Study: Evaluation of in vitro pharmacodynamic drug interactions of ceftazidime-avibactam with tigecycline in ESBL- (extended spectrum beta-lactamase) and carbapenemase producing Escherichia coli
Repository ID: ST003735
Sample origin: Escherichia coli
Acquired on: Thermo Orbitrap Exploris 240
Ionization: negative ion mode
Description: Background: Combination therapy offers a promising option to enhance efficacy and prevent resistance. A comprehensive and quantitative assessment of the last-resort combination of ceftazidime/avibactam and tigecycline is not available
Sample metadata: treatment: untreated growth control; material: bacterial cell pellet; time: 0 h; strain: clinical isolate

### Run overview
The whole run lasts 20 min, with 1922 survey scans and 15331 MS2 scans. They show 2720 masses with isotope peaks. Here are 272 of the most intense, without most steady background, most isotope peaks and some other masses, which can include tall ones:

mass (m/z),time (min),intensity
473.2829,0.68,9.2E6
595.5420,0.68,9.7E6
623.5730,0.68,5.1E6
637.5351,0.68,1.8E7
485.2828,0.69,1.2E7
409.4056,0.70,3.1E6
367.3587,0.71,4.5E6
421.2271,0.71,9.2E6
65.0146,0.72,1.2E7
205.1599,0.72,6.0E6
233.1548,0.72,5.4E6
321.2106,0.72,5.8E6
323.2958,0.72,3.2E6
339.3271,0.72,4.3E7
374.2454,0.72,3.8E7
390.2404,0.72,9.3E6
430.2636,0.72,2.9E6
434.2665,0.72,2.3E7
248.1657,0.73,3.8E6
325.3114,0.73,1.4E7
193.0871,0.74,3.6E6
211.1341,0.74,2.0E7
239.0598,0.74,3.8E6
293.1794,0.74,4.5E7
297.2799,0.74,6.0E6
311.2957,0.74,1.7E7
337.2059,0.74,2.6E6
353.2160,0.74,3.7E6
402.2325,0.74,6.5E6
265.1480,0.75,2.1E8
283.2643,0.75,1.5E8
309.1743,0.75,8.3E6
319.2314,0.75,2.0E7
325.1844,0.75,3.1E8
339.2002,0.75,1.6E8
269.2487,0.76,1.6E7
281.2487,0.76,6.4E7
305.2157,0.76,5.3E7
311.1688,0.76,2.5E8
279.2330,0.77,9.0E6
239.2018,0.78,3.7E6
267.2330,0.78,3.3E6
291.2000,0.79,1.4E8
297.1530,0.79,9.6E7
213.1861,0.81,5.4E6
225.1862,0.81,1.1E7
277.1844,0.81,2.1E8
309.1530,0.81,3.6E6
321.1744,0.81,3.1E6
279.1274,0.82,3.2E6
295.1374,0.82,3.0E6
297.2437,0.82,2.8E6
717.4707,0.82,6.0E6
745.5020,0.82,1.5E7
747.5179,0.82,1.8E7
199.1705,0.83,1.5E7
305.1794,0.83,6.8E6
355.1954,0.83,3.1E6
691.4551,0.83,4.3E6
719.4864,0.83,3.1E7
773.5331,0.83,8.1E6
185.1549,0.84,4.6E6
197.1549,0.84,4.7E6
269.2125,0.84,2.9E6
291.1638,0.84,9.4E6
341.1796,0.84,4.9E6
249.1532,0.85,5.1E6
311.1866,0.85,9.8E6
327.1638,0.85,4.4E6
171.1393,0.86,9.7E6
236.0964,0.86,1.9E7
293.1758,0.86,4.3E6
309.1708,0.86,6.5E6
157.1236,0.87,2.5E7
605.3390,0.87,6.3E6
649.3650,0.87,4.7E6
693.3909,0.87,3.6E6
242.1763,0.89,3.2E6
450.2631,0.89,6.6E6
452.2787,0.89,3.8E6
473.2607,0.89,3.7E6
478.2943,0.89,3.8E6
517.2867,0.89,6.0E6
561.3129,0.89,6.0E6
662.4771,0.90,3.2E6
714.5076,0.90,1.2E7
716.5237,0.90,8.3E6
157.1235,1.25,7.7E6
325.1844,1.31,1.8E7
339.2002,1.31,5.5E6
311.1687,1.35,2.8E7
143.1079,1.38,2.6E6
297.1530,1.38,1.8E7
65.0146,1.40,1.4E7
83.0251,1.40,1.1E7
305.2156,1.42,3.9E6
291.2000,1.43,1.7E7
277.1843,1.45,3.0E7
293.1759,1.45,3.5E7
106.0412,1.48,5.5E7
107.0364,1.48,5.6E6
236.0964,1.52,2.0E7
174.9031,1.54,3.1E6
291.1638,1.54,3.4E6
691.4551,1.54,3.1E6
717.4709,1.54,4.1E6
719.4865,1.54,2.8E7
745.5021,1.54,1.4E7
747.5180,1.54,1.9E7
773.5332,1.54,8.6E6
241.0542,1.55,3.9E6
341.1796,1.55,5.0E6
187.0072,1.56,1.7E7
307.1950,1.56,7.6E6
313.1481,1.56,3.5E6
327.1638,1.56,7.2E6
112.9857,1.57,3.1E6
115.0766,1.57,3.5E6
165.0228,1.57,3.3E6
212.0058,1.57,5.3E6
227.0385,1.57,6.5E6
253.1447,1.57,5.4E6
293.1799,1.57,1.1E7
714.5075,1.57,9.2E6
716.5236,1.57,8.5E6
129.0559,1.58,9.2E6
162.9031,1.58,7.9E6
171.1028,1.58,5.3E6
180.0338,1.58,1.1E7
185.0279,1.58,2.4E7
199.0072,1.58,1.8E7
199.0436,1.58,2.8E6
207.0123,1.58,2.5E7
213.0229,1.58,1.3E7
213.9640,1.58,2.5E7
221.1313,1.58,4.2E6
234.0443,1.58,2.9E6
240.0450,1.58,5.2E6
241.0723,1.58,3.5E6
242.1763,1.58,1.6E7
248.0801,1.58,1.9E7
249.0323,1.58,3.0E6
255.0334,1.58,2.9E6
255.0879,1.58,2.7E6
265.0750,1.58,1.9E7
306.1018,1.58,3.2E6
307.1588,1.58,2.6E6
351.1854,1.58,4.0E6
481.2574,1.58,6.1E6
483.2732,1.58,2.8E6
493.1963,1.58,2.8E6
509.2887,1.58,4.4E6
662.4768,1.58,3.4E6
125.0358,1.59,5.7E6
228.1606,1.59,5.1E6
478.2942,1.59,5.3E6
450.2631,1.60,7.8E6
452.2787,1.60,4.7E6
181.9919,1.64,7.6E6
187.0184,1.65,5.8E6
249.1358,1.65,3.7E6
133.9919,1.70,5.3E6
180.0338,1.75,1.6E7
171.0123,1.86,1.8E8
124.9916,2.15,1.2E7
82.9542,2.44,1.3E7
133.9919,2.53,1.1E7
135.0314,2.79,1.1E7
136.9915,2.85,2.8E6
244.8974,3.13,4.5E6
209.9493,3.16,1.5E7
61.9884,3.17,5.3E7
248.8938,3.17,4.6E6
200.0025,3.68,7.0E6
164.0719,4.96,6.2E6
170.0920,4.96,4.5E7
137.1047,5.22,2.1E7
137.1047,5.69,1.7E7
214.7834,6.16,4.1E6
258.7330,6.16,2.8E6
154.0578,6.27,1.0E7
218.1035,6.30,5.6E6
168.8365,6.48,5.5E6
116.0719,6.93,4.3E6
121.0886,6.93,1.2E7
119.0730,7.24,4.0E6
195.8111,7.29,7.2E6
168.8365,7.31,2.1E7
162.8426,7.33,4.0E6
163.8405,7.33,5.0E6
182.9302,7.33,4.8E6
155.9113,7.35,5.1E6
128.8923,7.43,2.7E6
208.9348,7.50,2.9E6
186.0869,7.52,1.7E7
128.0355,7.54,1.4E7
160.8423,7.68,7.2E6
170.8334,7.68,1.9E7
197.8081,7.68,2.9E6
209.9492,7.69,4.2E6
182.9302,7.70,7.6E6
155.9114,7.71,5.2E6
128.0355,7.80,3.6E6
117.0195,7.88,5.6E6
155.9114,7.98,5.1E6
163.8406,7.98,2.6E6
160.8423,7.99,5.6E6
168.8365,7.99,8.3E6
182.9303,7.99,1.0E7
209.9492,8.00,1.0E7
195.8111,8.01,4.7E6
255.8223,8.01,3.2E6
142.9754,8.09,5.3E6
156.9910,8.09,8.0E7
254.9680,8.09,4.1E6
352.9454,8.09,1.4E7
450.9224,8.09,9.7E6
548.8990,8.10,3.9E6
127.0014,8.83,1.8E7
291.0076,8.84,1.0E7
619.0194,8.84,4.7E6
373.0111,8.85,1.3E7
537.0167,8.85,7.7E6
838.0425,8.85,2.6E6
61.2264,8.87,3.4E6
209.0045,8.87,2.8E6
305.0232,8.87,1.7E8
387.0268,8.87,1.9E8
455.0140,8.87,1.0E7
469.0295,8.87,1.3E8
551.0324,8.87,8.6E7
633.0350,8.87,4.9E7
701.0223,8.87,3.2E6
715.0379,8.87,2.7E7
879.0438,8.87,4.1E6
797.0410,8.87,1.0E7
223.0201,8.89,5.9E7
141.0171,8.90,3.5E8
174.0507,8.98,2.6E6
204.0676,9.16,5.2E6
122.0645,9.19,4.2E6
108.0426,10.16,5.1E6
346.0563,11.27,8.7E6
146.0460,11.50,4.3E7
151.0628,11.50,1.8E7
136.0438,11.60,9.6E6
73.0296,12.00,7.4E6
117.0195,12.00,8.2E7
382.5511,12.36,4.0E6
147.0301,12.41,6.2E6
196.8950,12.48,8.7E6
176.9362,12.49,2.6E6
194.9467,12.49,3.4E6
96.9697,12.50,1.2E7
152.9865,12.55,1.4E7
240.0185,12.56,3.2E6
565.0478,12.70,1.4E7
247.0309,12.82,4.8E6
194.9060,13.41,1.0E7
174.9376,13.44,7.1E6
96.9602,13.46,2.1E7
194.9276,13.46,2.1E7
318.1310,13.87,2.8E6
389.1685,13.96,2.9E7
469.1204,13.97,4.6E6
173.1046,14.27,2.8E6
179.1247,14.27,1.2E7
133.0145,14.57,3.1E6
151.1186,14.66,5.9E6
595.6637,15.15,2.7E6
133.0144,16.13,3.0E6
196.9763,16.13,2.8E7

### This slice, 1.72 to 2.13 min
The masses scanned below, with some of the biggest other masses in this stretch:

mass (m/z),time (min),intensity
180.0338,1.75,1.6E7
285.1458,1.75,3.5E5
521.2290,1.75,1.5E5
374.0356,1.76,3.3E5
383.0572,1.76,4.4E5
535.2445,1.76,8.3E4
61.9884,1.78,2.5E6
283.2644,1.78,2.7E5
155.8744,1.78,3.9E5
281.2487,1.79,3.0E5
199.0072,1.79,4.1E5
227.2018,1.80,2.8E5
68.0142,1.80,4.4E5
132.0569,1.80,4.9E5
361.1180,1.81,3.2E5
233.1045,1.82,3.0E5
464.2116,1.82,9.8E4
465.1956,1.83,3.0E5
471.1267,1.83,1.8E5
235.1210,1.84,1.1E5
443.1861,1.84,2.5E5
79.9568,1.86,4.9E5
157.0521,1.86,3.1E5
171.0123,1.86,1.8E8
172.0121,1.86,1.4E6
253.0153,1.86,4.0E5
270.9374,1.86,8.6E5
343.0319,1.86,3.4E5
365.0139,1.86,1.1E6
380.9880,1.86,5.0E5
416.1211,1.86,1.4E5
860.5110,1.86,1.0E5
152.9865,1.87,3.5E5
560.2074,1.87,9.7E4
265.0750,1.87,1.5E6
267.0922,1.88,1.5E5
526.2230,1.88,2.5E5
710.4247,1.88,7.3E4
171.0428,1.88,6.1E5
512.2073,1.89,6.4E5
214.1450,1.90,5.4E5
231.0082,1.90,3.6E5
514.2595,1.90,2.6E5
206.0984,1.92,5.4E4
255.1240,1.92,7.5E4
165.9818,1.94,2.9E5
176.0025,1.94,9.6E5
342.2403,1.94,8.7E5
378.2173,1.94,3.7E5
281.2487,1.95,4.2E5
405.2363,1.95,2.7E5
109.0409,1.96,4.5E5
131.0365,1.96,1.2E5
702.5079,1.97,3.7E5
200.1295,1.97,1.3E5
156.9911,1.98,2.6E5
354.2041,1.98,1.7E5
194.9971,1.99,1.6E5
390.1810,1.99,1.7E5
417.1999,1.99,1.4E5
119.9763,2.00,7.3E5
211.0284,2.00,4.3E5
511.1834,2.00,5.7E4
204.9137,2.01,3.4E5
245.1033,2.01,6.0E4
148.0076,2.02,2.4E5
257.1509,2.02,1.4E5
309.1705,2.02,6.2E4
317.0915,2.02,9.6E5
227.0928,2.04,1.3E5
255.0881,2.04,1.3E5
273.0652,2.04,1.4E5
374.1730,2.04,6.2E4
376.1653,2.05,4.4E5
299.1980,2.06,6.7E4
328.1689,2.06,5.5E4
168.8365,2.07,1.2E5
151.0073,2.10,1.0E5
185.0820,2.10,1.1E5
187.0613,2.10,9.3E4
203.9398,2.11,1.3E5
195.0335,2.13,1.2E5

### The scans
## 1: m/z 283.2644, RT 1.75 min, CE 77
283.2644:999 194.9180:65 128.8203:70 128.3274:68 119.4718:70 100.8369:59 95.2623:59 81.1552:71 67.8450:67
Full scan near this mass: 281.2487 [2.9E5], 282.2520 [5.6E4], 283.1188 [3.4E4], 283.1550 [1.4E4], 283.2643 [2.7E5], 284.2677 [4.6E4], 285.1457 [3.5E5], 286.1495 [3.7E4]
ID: Ion formula probably C18H35O2-. A better scan would help confirm this.

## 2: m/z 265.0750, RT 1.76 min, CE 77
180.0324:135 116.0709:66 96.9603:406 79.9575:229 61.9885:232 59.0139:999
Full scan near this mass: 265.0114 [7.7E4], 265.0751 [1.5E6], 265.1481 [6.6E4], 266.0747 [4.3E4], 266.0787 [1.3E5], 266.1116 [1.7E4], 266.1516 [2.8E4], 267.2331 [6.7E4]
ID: Ion formula probably C10H17O6S-. A better scan would help confirm this. (p = 0.89)

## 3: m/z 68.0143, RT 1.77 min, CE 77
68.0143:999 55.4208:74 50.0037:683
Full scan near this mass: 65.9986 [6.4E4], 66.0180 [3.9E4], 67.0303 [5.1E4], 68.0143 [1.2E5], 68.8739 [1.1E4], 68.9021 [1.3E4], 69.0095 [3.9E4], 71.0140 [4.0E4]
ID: Losses from the precursor: H2O to 50.0037. Likely formula C3H3NO ([M-H]-, ion C3H2NO-). A better scan would help confirm this. (p = 0.83).
Candidates for C3H3NO [M-H]-, with the chance of each: 2-aminocycloprop-2-en-1-one, Nc1cc1=O 0.13 | Propiolamide, C#CC(N)=O 0.07 | 2-hydroxyprop-2-enenitrile, C=C(O)C#N 0.04 | none of these 0.76

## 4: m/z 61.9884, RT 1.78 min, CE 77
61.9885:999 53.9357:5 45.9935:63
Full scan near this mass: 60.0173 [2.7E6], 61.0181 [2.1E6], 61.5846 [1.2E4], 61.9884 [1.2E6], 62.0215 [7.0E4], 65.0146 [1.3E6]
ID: Ion formula NO3-; adduct and structure open. Possibly formed in the source.

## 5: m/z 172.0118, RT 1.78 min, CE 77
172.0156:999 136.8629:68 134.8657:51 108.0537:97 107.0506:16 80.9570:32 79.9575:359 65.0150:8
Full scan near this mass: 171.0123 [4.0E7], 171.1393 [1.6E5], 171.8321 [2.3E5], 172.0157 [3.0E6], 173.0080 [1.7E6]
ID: Reads as inorganic or metal-containing ion. (p = 0.80) The spectrum may be mixed.

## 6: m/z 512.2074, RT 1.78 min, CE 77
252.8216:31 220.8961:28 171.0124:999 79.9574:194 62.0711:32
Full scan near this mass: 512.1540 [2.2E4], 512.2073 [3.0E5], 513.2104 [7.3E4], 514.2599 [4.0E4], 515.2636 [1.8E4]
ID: Tentative formulas, best first: C29H32F2NO3S-, score 0.42.

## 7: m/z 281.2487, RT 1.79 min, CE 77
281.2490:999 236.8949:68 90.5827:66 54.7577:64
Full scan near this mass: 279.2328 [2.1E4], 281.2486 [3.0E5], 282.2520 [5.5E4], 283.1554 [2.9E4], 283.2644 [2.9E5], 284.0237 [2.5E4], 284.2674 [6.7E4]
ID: Ion formula probably C18H33O2-. A better scan would help confirm this.

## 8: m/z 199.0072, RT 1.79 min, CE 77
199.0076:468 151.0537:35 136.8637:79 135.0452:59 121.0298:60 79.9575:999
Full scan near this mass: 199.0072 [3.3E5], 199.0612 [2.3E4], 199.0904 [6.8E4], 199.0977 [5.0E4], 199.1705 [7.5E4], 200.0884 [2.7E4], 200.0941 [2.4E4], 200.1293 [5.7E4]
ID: Likely formula C8H8O4S ([M-H]-, ion C8H7O4S-). (p = 0.86).
Candidates for C8H8O4S [M-H]-, with the chance of each: 4-vinylphenol sulfate, C=Cc1ccc(OS(=O)(=O)O)cc1 0.26 | 2-phenylethenyl hydrogen sulfate, O=S(=O)(O)OC=Cc1ccccc1 0.03 | none of these 0.71

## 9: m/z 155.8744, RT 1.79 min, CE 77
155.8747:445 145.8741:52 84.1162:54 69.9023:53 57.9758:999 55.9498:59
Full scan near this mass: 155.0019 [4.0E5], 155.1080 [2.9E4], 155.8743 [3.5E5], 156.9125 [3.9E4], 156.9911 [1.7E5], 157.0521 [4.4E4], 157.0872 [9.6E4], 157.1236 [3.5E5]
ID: Reads as inorganic or metal-containing ion. (p = 0.65)

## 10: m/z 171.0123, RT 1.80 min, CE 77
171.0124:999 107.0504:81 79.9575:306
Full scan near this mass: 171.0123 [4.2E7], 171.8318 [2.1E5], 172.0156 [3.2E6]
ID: Likely p-Toluenesulfonic acid, Cc1ccc(S(=O)(=O)O)cc1 (C7H8O3S, [M-H]-). (p = 0.88). Likely class: Benzene and substituted derivatives.
Candidates for C7H8O3S [M-H]-, with the chance of each: p-Toluenesulfonic acid, Cc1ccc(S(=O)(=O)O)cc1 0.88 | 2-Methylbenzenesulfonic acid, Cc1ccccc1S(=O)(=O)O 0.05 | none of these 0.07

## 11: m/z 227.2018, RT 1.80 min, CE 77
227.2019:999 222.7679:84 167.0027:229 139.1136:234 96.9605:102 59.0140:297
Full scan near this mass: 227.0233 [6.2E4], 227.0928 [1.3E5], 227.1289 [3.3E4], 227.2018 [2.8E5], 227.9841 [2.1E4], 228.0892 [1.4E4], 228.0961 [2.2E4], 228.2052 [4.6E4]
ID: Likely formula C14H28O2 ([M-H]-, ion C14H27O2-). (p = 0.78).
Candidates for C14H28O2 [M-H]-, with the chance of each: Dodecyl acetate, CCCCCCCCCCCCOC(C)=O 0.11 | none of these 0.89

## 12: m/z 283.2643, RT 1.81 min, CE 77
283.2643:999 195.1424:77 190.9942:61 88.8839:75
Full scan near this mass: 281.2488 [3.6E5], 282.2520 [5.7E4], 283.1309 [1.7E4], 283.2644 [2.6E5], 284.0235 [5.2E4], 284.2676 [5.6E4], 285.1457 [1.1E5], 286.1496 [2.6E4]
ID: Ion formula probably C18H35O2-.

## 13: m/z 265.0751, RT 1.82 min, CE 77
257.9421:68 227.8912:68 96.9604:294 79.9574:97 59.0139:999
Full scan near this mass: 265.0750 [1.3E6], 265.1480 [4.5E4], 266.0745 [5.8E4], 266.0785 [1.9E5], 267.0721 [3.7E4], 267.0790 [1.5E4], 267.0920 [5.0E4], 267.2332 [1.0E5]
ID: Likely formula C10H18O6S ([M-H]-, ion C10H17O6S-). A better scan would help confirm this. (p = 0.79)

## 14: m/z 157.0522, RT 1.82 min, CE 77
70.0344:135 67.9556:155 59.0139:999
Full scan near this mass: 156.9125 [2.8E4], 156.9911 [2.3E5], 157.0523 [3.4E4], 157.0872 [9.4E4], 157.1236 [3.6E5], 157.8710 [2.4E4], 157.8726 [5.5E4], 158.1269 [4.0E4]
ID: Ion formula C8H5N4-; adduct and structure open. A better scan would help confirm this. The spectrum may be mixed.

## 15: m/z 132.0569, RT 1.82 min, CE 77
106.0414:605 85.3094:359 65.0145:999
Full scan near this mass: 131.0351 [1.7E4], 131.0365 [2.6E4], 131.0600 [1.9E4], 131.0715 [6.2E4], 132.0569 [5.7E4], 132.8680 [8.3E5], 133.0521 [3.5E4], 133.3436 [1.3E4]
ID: Likely formula C7H7N3 ([M-H]-, ion C7H6N3-). A better scan would help confirm this. (p = 0.87).
Candidates for C7H7N3 [M-H]-, with the chance of each: 4-(1H-imidazol-5-yl)but-3-enenitrile, N#CCC=Cc1cnc[nH]1 0.14 | 4-(1H-pyrazol-5-yl)but-3-enenitrile, N#CCC=Cc1ccn[nH]1 0.04 | none of these 0.82

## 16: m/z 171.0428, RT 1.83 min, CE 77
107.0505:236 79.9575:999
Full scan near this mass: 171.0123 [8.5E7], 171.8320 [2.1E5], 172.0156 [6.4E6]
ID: Ion formula C9H8NaO2-; adduct and structure open. This ion alone may not settle the call. The spectrum may be mixed.

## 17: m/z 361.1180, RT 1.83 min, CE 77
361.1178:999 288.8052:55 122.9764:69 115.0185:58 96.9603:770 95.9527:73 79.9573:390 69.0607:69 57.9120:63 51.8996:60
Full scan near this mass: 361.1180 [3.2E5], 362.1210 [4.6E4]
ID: Likely O=S(=O)(O)OCCOCCOCCOCCOCCOCCO (C12H26O10S, [M-H]-). (p = 0.76). Likely class: Organic sulfuric acids and derivatives.
Candidates for C12H26O10S [M-H]-, with the chance of each: O=S(=O)(O)OCCOCCOCCOCCOCCOCCO 0.76 | none of these 0.24

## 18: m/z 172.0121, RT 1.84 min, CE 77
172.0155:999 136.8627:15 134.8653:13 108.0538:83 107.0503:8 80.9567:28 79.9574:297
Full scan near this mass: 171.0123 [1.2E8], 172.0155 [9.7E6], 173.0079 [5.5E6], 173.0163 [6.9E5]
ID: Reads as inorganic or metal-containing ion. (p = 0.80) The spectrum may be mixed.

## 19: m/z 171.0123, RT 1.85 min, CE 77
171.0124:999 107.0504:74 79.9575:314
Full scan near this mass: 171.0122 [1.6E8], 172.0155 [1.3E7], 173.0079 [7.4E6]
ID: Likely p-Toluenesulfonic acid, Cc1ccc(S(=O)(=O)O)cc1 (C7H8O3S, [M-H]-). (p = 0.88). Likely class: Benzene and substituted derivatives.
Candidates for C7H8O3S [M-H]-, with the chance of each: p-Toluenesulfonic acid, Cc1ccc(S(=O)(=O)O)cc1 0.88 | 2-Methylbenzenesulfonic acid, Cc1ccccc1S(=O)(=O)O 0.05 | none of these 0.07

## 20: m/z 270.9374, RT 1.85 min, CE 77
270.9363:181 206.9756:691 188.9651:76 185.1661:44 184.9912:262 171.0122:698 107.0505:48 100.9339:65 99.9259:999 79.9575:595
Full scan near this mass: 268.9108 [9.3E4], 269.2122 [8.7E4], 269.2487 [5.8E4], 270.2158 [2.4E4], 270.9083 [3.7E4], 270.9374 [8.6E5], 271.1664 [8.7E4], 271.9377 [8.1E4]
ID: Reads as inorganic or metal-containing ion. (p = 0.65)

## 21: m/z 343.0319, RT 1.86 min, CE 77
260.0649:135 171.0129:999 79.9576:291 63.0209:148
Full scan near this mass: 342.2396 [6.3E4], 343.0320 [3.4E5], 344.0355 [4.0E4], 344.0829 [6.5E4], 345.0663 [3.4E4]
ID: Appears at about the same time as scan 10, and together they fit one molecule, C7H8O3S, as [M-H]- there and [2M-H]- here. So this ion is probably C14H15O6S2-.

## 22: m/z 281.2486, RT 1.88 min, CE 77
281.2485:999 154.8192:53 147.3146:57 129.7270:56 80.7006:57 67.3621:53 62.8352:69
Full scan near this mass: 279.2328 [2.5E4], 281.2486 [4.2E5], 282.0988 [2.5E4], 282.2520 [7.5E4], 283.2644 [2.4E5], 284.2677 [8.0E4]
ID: Ion formula C18H33O2-; adduct and structure open. A better scan would help confirm this.

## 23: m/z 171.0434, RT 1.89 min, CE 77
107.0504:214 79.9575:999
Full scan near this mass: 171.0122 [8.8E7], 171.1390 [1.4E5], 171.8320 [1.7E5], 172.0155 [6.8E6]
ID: Ion formula probably C9H8NaO2-. This ion alone may not settle the call. The spectrum may be mixed.

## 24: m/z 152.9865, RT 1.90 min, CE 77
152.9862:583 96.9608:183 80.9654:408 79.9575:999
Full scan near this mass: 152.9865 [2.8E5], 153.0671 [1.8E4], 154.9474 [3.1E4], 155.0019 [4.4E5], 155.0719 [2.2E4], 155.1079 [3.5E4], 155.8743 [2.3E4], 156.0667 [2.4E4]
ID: Assigned ions: 96.9608 HO4S-, 80.9654 HO3S-. Likely formula C3H6O5S ([M-H]-, ion C3H5O5S-). (p = 0.96).
Candidates for C3H6O5S [M-H]-, with the chance of each: 2-oxopropyl hydrogen sulfate, CC(=O)COS(=O)(=O)O 0.15 | 2-hydroxy-1-oxopropane-1-sulfonic acid, CC(O)C(=O)S(=O)(=O)O 0.14 | ethoxy(oxo)methanesulfonic acid, CCOC(=O)S(=O)(=O)O 0.05 | oxiran-2-ylmethyl hydrogen sulfate, O=S(=O)(O)OCC1CO1 0.04 | none of these 0.62

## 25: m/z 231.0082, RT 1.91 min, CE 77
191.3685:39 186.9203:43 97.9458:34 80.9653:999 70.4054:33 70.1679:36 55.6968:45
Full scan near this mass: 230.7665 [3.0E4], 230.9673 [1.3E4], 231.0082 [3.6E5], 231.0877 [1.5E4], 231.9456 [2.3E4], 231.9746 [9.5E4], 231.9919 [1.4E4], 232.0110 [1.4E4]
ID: Likely formula C7H8N2O5S ([M-H]-, ion C7H7N2O5S-). (p = 0.86).
Candidates for C7H8N2O5S [M-H]-, with the chance of each: (4-nitroanilino)methanesulfonic acid, O=[N+]([O-])c1ccc(NCS(=O)(=O)O)cc1 0.14 | none of these 0.86

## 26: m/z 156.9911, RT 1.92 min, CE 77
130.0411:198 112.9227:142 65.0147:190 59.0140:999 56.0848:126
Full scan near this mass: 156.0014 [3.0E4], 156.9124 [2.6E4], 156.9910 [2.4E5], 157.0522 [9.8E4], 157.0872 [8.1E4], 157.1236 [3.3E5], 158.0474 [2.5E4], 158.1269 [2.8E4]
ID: Losses from the precursor: H3PO4 to 59.0140. The spectrum may be mixed.

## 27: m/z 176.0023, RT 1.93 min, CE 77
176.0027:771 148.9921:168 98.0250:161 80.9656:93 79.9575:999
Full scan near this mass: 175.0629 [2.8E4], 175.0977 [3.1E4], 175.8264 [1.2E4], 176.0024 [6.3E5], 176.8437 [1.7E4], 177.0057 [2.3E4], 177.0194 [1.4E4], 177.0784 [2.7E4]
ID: Peaks explained: 148.9921 C4H5O4S-, 98.0250 C4H4NO2-, 80.9656 HO3S-. Likely formula C5H7NO4S ([M-H]-, ion C5H6NO4S-). (p = 0.94).
Candidates for C5H7NO4S [M-H]-, with the chance of each: 2-amino-2H-pyran-3-sulfonic acid, NC1OC=CC=C1S(=O)(=O)O 0.08 | Tidiacic, O=C(O)C1CSC(C(=O)O)N1 0.04 | none of these 0.88

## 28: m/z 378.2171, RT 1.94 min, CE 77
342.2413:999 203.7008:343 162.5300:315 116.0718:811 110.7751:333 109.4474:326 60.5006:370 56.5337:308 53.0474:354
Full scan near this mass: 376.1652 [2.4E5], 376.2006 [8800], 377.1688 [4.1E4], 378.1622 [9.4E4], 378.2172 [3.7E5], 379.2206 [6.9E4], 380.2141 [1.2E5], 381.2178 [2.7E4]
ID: Losses from the precursor: HCl to 342.2413. Ion formula C17H33ClN3O4-; adduct and structure open. A better scan would help confirm this.

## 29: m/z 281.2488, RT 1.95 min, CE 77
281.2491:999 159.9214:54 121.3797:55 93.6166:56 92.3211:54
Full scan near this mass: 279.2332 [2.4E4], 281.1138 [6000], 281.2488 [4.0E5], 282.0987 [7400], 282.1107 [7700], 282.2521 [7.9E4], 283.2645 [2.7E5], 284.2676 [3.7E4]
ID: Ion formula C18H33O2-; adduct and structure open. A better scan would help confirm this.

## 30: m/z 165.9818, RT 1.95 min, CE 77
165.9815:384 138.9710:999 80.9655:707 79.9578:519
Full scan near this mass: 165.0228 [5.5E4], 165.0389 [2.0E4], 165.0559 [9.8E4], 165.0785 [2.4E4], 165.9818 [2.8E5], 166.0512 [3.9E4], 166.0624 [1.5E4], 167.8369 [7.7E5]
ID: Losses from the precursor: HCN to 138.9710. Fragment formulas: 138.9710 C2H3O5S-, 80.9655 HO3S-. Likely formula C3H5NO5S ([M-H]-, ion C3H4NO5S-). (p = 0.72).
Candidates for C3H5NO5S [M-H]-, with the chance of each: 1-nitroprop-1-ene-2-sulfonic acid, CC(=C[N+](=O)[O-])S(=O)(=O)O 0.14 | none of these 0.86

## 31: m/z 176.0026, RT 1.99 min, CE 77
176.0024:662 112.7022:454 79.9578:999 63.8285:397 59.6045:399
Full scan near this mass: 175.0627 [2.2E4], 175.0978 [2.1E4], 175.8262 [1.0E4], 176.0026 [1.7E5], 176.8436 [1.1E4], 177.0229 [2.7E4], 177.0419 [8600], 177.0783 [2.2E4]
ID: Ion formula C5H6NO4S-; adduct and structure open. A better scan would help confirm this.

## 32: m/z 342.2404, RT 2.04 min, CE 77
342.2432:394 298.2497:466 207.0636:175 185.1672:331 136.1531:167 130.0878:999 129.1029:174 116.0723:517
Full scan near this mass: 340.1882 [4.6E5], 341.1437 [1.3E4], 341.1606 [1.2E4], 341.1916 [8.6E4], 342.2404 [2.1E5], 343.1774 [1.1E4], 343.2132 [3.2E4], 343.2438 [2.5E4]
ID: Elutes with scan 28, and together they fit one molecule, C17H33N3O4, as [M+Cl]- there and [M-H]- here. That would make the ion C17H32N3O4-.

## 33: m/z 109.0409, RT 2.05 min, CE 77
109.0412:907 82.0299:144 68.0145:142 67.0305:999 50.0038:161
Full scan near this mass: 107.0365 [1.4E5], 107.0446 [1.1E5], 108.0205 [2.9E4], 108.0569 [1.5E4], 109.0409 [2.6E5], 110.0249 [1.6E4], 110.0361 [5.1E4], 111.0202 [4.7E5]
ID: Likely formula C5H6N2O ([M-H]-, ion C5H5N2O-). (p = 0.98).
Candidates for C5H6N2O [M-H]-, with the chance of each: N-[(Z)-2-cyanoethenyl]acetamide, CC(=O)NC=CC#N 0.36 | N-(1-cyanoethenyl)acetamide, C=C(C#N)NC(C)=O 0.12 | 1-Acetylimidazole, CC(=O)n1ccnc1 0.04 | none of these 0.48

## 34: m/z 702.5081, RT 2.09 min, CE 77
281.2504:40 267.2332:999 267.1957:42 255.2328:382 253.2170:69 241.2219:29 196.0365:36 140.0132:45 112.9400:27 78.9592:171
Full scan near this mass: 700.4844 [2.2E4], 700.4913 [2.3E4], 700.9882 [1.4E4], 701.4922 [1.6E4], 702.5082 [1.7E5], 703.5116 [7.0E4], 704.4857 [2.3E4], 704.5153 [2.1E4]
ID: Peaks explained: 267.2332 C17H31O2-, 255.2328 C16H31O2-, 78.9592 O3P-. Level 3: PE 16:0_17:1 | C38H74NO8P | [M-H]-.

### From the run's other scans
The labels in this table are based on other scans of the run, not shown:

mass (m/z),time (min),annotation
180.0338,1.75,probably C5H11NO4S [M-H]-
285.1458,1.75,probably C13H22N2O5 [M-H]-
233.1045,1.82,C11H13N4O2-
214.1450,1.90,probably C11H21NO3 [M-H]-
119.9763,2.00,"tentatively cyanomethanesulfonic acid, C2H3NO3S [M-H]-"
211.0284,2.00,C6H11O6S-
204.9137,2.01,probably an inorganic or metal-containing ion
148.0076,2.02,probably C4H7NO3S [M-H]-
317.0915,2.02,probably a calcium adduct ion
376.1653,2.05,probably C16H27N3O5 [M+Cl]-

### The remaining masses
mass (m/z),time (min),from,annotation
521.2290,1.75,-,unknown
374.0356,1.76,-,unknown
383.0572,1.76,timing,probably [2M+Na-2H]- of the molecule that gives 180.0338 (C5H11NO4S)
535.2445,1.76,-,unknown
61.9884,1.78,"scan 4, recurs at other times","probably NO3- (perhaps background, or a peak's tail)"
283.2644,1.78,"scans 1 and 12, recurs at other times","tentatively C18H35O2- (perhaps background, or a peak's tail)"
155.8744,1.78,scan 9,probably an inorganic or metal-containing ion
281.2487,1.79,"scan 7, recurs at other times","tentatively C18H33O2- (perhaps background, or a peak's tail)"
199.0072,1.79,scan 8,probably C8H8O4S [M-H]-
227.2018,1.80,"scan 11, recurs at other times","probably C14H28O2 [M-H]- (perhaps background, or a peak's tail)"
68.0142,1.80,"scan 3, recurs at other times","probably C3H3NO [M-H]- (perhaps background, or a peak's tail)"
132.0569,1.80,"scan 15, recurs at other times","probably C7H7N3 [M-H]- (perhaps background, or a peak's tail)"
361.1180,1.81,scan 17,"likely O=S(=O)(O)OCCOCCOCCOCCOCCOCCO, C12H26O10S [M-H]-, usually a lab contaminant"
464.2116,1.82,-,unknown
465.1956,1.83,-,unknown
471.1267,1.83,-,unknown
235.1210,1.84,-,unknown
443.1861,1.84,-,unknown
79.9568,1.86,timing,"probably an in-source fragment of the molecule that gives 171.0123 (likely p-Toluenesulfonic acid), usually a lab contaminant"
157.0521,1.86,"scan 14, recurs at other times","probably C8H5N4- (the spectrum may be mixed) (perhaps background, or a peak's tail)"
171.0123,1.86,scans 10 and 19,"likely p-Toluenesulfonic acid, C7H8O3S [M-H]-, usually a lab contaminant"
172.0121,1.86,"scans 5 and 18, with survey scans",probably an isotope peak of 171.0123
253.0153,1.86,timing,"probably [M-H+CH3COONa]- of the molecule that gives 171.0123 (likely p-Toluenesulfonic acid), usually a lab contaminant"
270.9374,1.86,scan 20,probably an inorganic or metal-containing ion
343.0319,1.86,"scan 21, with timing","probably [2M-H]- of the molecule that gives 171.0123 (likely p-Toluenesulfonic acid), usually a lab contaminant"
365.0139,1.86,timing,"probably [2M+Na-2H]- of the molecule that gives 171.0123 (likely p-Toluenesulfonic acid), usually a lab contaminant"
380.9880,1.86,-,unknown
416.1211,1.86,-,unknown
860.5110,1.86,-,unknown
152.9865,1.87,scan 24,probably C3H6O5S [M-H]-
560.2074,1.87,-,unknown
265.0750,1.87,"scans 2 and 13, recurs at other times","probably C10H18O6S [M-H]- (perhaps background, or a peak's tail)"
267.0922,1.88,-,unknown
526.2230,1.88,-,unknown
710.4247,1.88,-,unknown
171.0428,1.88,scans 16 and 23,probably C9H8NaO2- (the spectrum may be mixed)
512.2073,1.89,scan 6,unknown
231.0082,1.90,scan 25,probably C7H8N2O5S [M-H]-
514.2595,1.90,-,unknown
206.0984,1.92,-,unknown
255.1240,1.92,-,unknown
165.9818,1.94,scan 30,probably C3H5NO5S [M-H]-
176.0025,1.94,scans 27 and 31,probably C5H7NO4S [M-H]-
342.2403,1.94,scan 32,probably C17H33N3O4 [M-H]-
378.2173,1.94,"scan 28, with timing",probably [M+Cl]- of the molecule that gives 342.2403 (C17H33N3O4)
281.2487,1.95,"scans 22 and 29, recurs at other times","probably C18H33O2- (perhaps background, or a peak's tail)"
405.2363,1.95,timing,probably [M+NO3]- of the molecule that gives 342.2403 (C17H33N3O4)
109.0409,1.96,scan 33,probably C5H6N2O [M-H]-
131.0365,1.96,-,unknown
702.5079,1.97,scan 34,"PE 16:0_17:1, C38H74NO8P [M-H]-"
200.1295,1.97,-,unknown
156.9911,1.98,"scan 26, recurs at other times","unknown (perhaps background, or a peak's tail)"
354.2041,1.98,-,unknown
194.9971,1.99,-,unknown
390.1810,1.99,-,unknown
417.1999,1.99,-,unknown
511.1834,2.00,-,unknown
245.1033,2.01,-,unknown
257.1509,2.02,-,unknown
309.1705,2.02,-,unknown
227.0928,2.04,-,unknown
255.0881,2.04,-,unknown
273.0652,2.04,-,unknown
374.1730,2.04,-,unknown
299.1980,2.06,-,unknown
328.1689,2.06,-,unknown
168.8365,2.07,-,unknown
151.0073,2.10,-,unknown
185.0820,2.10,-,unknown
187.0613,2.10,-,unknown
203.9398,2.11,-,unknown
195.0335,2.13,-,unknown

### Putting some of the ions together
- At 1.75 min, 2 masses probably come from one molecule, C5H11NO4S: 180.0338 [M-H]- and 383.0572 [2M+Na-2H]-.
- At 1.86 min, 5 masses probably come from one molecule, likely p-Toluenesulfonic acid (C7H8O3S), usually a lab contaminant: 171.0123 [M-H]-, 253.0153 [M-H+CH3COONa]-, 343.0319 [2M-H]-, 365.0139 [2M+Na-2H]- and 79.9568 fragment.
- At 1.94 min, 3 masses probably come from one molecule, C17H33N3O4: 342.2403 [M-H]-, 378.2173 [M+Cl]- and 405.2363 [M+NO3]-.